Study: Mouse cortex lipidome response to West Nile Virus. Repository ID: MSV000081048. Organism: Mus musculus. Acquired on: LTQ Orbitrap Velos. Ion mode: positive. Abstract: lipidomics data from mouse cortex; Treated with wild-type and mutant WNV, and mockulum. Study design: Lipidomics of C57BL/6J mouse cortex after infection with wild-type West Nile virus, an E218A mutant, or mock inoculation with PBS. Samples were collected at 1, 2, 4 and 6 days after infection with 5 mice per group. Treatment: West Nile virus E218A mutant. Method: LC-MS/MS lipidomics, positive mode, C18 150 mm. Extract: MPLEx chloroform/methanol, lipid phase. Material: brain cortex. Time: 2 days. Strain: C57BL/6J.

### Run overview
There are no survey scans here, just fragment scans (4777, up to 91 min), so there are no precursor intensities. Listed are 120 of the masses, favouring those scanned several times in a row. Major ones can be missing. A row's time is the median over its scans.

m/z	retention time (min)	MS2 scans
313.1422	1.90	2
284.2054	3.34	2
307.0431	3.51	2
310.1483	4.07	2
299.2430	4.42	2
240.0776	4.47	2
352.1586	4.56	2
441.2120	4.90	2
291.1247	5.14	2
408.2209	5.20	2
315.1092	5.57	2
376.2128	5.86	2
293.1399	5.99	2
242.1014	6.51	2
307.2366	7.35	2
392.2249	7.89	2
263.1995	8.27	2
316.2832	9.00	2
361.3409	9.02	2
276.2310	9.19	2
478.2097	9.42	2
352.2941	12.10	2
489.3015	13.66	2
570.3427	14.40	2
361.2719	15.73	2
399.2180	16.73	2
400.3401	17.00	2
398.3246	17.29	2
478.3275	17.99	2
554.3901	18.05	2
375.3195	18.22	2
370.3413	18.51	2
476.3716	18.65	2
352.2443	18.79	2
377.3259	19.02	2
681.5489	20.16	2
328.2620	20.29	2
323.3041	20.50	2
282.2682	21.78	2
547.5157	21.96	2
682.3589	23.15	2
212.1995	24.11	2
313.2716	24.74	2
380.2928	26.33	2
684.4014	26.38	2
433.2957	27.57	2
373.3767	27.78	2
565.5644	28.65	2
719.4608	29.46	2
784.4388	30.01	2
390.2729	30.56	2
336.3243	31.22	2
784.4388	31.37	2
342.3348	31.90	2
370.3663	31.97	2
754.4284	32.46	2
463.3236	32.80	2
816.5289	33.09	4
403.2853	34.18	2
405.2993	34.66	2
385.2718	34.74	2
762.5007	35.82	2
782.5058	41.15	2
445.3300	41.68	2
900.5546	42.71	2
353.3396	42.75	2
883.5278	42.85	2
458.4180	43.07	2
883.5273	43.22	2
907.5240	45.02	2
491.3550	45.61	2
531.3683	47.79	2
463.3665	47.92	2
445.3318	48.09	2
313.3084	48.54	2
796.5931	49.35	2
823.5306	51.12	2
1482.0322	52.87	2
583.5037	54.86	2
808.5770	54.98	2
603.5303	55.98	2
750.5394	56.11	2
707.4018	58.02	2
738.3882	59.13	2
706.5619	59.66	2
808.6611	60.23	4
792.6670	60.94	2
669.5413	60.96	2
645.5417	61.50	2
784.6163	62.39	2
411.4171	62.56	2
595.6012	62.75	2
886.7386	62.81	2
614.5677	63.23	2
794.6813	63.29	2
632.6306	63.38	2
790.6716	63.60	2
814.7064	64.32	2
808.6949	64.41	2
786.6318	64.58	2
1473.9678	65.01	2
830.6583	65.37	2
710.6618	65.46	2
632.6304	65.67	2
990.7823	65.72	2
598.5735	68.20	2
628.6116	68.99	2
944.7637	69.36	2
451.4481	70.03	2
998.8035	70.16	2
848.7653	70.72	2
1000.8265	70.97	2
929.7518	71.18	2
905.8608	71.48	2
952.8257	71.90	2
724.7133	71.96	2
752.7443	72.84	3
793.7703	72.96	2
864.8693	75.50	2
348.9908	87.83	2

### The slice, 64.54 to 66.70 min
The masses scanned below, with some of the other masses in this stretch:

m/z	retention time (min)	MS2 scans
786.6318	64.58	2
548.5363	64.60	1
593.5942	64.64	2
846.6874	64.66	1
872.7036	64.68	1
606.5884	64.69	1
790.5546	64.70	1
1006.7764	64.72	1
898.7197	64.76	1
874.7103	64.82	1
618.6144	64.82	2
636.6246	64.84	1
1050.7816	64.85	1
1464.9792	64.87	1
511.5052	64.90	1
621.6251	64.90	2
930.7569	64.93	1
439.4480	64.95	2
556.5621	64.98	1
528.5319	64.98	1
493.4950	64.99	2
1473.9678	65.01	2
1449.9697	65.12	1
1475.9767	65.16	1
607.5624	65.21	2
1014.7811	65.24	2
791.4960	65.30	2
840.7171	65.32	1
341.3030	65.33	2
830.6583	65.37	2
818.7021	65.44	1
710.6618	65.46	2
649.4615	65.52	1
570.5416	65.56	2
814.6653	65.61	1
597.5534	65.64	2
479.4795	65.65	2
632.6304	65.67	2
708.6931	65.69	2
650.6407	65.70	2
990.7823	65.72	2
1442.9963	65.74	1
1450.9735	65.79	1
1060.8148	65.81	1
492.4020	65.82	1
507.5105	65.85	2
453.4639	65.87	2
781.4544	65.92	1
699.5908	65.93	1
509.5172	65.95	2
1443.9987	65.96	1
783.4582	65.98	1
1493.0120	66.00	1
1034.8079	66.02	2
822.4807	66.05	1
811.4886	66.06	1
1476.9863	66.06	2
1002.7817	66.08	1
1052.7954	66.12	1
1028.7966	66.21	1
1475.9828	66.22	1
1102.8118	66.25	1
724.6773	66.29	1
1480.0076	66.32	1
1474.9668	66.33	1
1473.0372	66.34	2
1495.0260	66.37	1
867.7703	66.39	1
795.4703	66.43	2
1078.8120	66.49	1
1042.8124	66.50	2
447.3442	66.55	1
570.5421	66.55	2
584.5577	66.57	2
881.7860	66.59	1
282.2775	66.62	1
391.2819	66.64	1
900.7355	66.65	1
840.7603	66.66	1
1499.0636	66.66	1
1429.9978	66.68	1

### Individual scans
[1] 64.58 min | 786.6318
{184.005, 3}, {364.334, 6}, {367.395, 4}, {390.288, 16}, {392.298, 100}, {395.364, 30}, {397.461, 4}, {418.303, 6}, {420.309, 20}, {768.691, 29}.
Ion formula probably C45H89NO7P+.

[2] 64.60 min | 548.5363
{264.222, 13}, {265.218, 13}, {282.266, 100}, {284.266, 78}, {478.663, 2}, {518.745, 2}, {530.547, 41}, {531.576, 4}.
The ion is C36H70NO2+. A better scan would help confirm this. Some main peaks are unassigned, so the spectrum may be mixed.

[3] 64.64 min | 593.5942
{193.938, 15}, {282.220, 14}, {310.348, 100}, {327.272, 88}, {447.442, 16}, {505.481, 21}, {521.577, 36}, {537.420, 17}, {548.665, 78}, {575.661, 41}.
The ion is C38H77N2O2+. A better scan would help confirm this.

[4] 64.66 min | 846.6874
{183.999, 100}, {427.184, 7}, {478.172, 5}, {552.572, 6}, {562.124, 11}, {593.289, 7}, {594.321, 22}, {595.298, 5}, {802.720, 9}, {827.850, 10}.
Ion formula probably C48H97NO8P+. A better scan would help confirm this.

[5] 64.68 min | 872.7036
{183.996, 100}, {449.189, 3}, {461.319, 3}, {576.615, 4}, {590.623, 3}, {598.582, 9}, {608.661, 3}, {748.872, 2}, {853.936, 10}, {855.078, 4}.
Ion formula probably C50H99NO8P+. A better scan would help confirm this.

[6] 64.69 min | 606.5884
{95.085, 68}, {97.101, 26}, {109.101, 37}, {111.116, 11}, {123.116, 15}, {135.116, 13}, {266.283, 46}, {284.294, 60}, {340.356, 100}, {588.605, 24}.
Small ions: 135.116 C10H15+, 123.116 C9H15+, 111.116 C8H15+, 109.101 C8H13+, 97.101 C7H13+, 95.085 C7H11+.

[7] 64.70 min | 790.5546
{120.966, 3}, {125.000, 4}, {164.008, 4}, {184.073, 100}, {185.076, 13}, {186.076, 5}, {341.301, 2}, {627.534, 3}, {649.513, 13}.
Tentatively the lipid PS 36:1 (C42H80NO10P, [M+H]+). The call may need more than this one scan.
Peak formulas, by exact mass:
184.073 = C5H15NO4P+
649.513 = C36H74O7P+ (loss of C6H7NO3)

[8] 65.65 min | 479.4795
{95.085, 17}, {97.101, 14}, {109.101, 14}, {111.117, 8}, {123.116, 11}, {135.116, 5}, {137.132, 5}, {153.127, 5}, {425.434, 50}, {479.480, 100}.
Ion formula probably C32H63O2+.
Peak formulas, by exact mass:
95.085 = C7H11+
97.101 = C7H13+
109.101 = C8H13+
111.117 = C8H15+
123.116 = C9H15+
135.116 = C10H15+
137.132 = C10H17+
153.127 = C10H17O+
425.434 = C28H57O2+ (loss of C4H6)
479.480 = C32H63O2+ (precursor)

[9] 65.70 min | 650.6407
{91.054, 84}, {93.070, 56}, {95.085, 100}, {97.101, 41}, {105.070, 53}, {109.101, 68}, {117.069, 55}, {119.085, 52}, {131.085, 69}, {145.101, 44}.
Ion formula probably C42H84NO3+. Another ion of the same compound would help confirm this.
Peak formulas, by exact mass:
91.054 = C7H7+
93.070 = C7H9+
95.085 = C7H11+
97.101 = C7H13+
105.070 = C8H9+
109.101 = C8H13+
117.069 = C9H9+
119.085 = C9H11+
131.085 = C10H11+
145.101 = C11H13+

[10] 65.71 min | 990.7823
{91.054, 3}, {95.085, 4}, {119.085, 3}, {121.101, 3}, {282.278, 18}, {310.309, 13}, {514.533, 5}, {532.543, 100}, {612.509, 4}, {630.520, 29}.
Ion formula probably C59H109NO8P+. Some main peaks are unassigned, so the spectrum may be mixed.

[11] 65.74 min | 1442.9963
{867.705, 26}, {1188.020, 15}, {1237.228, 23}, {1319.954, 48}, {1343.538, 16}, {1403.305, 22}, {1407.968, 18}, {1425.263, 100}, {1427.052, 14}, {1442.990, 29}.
Ion formula probably C79H146NO17P2+. A better scan would help confirm this. Some main peaks are unassigned, so the spectrum may be mixed.

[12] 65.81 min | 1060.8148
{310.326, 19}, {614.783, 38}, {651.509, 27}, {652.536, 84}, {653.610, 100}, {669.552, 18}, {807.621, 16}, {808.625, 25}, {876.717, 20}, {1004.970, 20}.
Ion formula probably C63H113NO9P+. The selected precursor is its M+2 isotope peak.

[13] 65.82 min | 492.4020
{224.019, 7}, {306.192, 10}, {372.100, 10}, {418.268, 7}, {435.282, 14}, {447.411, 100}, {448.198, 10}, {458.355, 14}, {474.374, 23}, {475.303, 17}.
Ion formula probably C30H54NO4+. A better scan would help confirm this.

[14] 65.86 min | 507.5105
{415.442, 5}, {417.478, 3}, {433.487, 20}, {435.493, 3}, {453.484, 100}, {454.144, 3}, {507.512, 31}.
Ion formula probably C34H67O2+. A better scan would help confirm this.

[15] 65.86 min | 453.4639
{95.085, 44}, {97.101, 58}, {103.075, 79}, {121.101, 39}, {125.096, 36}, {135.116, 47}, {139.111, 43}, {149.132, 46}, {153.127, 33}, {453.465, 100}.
Tentatively methyl nonacosanoate, CCCCCCCCCCCCCCCCCCCCCCCCCCCCC(=O)OC or a related isomer (C30H60O2, [M+H]+).
Candidates for C30H60O2 [M+H]+, with the chance of each:
37% methyl nonacosanoate, CCCCCCCCCCCCCCCCCCCCCCCCCCCCC(=O)OC
6% ethyl octacosanoate, CCCCCCCCCCCCCCCCCCCCCCCCCCCC(=O)OCC
4% Octyl docosanoate, CCCCCCCCCCCCCCCCCCCCCC(=O)OCCCCCCCC
53% something else
Peak formulas, by exact mass:
95.085 = C7H11+
97.101 = C7H13+
103.075 = C5H11O2+
121.101 = C9H13+
125.096 = C8H13O+
135.116 = C10H15+
139.111 = C9H15O+
149.132 = C11H17+
153.127 = C10H17O+
453.465 = C30H61O2+ (precursor)

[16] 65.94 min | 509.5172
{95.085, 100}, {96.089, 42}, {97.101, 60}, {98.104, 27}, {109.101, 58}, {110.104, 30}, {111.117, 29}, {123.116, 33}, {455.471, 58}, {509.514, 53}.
Small ions: 123.116 C9H15+, 111.117 C8H15+, 109.101 C8H13+, 97.101 C7H13+, 95.085 C7H11+.

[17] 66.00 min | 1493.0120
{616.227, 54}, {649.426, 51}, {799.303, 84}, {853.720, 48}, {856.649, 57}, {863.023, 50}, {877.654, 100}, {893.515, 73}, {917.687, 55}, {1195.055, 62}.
Ion formula probably C83H148NO17P2+. Some main peaks are unassigned, so the spectrum may be mixed.

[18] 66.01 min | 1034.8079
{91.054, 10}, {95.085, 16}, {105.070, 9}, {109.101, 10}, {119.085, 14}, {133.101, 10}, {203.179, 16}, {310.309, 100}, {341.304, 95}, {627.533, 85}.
Small ions: 133.101 C10H13+, 119.085 C9H11+, 109.101 C8H13+, 105.070 C8H9+, 95.085 C7H11+, 91.054 C7H7+.

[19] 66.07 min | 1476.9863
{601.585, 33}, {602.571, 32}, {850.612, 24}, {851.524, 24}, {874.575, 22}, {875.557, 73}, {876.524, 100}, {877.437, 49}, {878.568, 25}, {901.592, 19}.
Ion formula probably C81H146NaO17P2+. The selected precursor is its M+1 isotope peak.

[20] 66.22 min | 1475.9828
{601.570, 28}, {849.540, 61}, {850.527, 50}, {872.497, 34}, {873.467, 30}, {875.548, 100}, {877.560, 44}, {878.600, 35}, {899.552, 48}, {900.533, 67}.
Ion formula probably C81H146NaO17P2+. A better scan would help confirm this. Some main peaks are unassigned, so the spectrum may be mixed.

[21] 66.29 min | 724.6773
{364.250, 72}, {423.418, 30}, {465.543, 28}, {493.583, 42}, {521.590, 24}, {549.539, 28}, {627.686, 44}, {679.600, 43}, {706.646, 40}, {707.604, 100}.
Ion formula probably C45H90NO5+.

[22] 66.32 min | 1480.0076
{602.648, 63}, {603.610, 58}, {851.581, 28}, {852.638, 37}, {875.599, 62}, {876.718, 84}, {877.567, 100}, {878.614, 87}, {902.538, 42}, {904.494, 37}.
Ion formula probably C81H148NaO17P2+. The selected precursor is its M+2 isotope peak.

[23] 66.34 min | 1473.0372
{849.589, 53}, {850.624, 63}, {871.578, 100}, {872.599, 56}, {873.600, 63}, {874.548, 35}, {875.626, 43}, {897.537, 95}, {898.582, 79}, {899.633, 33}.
Ion formula probably C81H152NO17P2+. Another ion of the same compound would help confirm this. Some main peaks are unassigned, so the spectrum may be mixed.

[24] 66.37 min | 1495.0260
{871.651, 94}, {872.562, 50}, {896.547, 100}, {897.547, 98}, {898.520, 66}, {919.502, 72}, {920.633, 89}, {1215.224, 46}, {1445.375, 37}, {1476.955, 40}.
Ion formula probably C81H151NNaO17P2+. Another ion of the same compound would help confirm this. Some main peaks are unassigned, so the spectrum may be mixed.

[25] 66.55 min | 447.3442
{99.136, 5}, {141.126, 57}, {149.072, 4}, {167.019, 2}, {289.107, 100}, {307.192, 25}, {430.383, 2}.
Ion formula probably C28H47O4+. Some main peaks are unassigned, so the spectrum may be mixed.

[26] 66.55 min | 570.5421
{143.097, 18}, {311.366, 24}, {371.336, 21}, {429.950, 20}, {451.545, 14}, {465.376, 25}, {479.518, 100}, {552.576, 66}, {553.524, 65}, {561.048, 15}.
Ion formula probably C35H72NO4+.

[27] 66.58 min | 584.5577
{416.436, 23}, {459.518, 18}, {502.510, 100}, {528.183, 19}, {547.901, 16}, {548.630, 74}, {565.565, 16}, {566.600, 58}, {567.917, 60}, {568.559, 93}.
Ion formula probably C36H74NO4+.

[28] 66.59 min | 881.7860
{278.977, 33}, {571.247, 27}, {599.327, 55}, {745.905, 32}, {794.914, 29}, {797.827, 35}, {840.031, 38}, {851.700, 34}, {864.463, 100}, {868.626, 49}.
Ion formula probably C53H105N2O7+. Another ion of the same compound would help confirm this.

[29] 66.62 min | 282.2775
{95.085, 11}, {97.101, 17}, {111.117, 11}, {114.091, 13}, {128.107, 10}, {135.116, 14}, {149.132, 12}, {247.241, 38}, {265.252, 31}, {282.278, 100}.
Tentatively the lipid FA 18:1 amide (C18H35NO, [M+H]+).
Peak formulas, by exact mass:
95.085 = C7H11+ (loss of C11H25NO)
97.101 = C7H13+ (loss of C11H23NO)
111.117 = C8H15+ (loss of C10H21NO)
114.091 = C6H12NO+ (loss of C12H24)
128.107 = C7H14NO+ (loss of C11H22)
135.116 = C10H15+
149.132 = C11H17+
247.241 = C18H31+ (loss of H2O + NH3)
265.252 = C18H33O+ (loss of NH3)
282.278 = C18H36NO+ (precursor)

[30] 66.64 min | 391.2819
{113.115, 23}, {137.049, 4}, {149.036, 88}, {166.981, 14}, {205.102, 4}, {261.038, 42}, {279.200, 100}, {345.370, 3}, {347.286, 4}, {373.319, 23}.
Ion formula probably C24H39O4+. A better scan would help confirm this. Some main peaks are unassigned, so the spectrum may be mixed.

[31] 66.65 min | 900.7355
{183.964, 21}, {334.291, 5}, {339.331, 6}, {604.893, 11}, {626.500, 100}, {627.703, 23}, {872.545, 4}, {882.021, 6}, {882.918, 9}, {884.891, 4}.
Ion formula probably C52H103NO8P+. A better scan would help confirm this.

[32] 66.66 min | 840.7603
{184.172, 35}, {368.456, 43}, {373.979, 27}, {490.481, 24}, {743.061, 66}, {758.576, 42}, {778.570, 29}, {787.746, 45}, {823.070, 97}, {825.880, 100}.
Ion formula probably C51H102NO7+. A better scan would help confirm this.

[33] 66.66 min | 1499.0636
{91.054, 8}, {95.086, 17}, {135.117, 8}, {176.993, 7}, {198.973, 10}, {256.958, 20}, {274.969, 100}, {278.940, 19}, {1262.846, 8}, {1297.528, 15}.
Ion formula probably C83H154NO17P2+. A better scan would help confirm this.
Peak formulas, by exact mass:
91.054 = C7H7+
95.086 = C7H11+
135.117 = C10H15+
1262.846 = C67H126NO16P2+

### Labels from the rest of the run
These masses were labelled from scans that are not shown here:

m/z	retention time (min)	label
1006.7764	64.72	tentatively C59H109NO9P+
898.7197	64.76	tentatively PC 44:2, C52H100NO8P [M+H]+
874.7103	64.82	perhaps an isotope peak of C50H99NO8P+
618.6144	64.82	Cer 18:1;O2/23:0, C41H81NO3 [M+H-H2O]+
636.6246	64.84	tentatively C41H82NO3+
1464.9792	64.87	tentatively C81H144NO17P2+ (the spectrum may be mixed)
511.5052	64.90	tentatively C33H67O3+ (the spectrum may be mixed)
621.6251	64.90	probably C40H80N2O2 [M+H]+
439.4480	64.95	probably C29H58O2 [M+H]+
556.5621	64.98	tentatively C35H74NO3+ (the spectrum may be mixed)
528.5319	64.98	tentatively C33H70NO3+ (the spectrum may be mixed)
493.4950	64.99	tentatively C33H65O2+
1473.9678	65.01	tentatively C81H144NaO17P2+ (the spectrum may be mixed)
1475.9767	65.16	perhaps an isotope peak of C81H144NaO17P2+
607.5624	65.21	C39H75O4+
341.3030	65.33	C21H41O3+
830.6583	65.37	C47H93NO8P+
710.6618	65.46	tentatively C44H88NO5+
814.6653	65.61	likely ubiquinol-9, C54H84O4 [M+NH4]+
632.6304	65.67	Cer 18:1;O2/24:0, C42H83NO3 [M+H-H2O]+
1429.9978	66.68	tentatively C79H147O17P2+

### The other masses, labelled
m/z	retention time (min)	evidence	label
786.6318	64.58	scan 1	tentatively C45H89NO7P+
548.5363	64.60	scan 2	probably C36H70NO2+ (the spectrum may be mixed)
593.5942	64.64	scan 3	probably C38H77N2O2+
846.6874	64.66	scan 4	tentatively C48H97NO8P+
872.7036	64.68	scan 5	tentatively C50H99NO8P+
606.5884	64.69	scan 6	no label
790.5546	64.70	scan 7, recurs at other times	tentatively PS 36:1, C42H80NO10P [M+H]+ (perhaps background, or a peak's tail)
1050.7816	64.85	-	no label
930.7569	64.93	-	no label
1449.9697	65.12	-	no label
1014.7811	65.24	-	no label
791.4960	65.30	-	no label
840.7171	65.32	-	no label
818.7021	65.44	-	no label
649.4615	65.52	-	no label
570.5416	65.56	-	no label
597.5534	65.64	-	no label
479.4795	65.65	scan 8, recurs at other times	tentatively C32H63O2+ (perhaps background, or a peak's tail)
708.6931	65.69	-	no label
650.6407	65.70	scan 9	tentatively C42H84NO3+
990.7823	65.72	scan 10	tentatively C59H109NO8P+ (the spectrum may be mixed)
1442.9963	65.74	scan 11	tentatively C79H146NO17P2+ (the spectrum may be mixed)
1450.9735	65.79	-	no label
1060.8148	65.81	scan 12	perhaps an isotope peak of C63H113NO9P+
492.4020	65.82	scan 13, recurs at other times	tentatively C30H54NO4+ (perhaps background, or a peak's tail)
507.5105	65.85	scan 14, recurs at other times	tentatively C34H67O2+ (perhaps background, or a peak's tail)
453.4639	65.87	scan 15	tentatively methyl nonacosanoate or an isomer, C30H60O2 [M+H]+
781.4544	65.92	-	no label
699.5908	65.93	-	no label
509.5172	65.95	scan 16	no label
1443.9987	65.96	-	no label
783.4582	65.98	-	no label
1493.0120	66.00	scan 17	tentatively C83H148NO17P2+ (the spectrum may be mixed)
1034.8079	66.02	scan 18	no label
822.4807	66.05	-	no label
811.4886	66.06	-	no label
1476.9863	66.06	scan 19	perhaps an isotope peak of C81H146NaO17P2+
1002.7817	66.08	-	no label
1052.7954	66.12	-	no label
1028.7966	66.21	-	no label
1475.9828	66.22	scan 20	tentatively C81H146NaO17P2+ (the spectrum may be mixed)
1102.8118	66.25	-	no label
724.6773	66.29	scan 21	tentatively C45H90NO5+
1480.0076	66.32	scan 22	perhaps an isotope peak of C81H148NaO17P2+
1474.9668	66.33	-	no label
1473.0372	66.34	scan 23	tentatively C81H152NO17P2+ (the spectrum may be mixed)
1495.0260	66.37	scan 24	tentatively C81H151NNaO17P2+ (the spectrum may be mixed)
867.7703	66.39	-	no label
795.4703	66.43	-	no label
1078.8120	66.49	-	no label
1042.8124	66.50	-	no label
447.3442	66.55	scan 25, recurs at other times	tentatively C28H47O4+ (the spectrum may be mixed) (perhaps background, or a peak's tail)
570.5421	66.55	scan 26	tentatively C35H72NO4+
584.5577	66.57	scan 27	tentatively C36H74NO4+
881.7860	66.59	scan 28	tentatively C53H105N2O7+
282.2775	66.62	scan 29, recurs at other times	tentatively FA 18:1 amide, C18H35NO [M+H]+, usually a lab contaminant (perhaps background, or a peak's tail)
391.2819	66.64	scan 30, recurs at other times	tentatively C24H39O4+ (the spectrum may be mixed) (perhaps background, or a peak's tail)
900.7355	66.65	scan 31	tentatively C52H103NO8P+
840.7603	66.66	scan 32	tentatively C51H102NO7+
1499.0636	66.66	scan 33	tentatively C83H154NO17P2+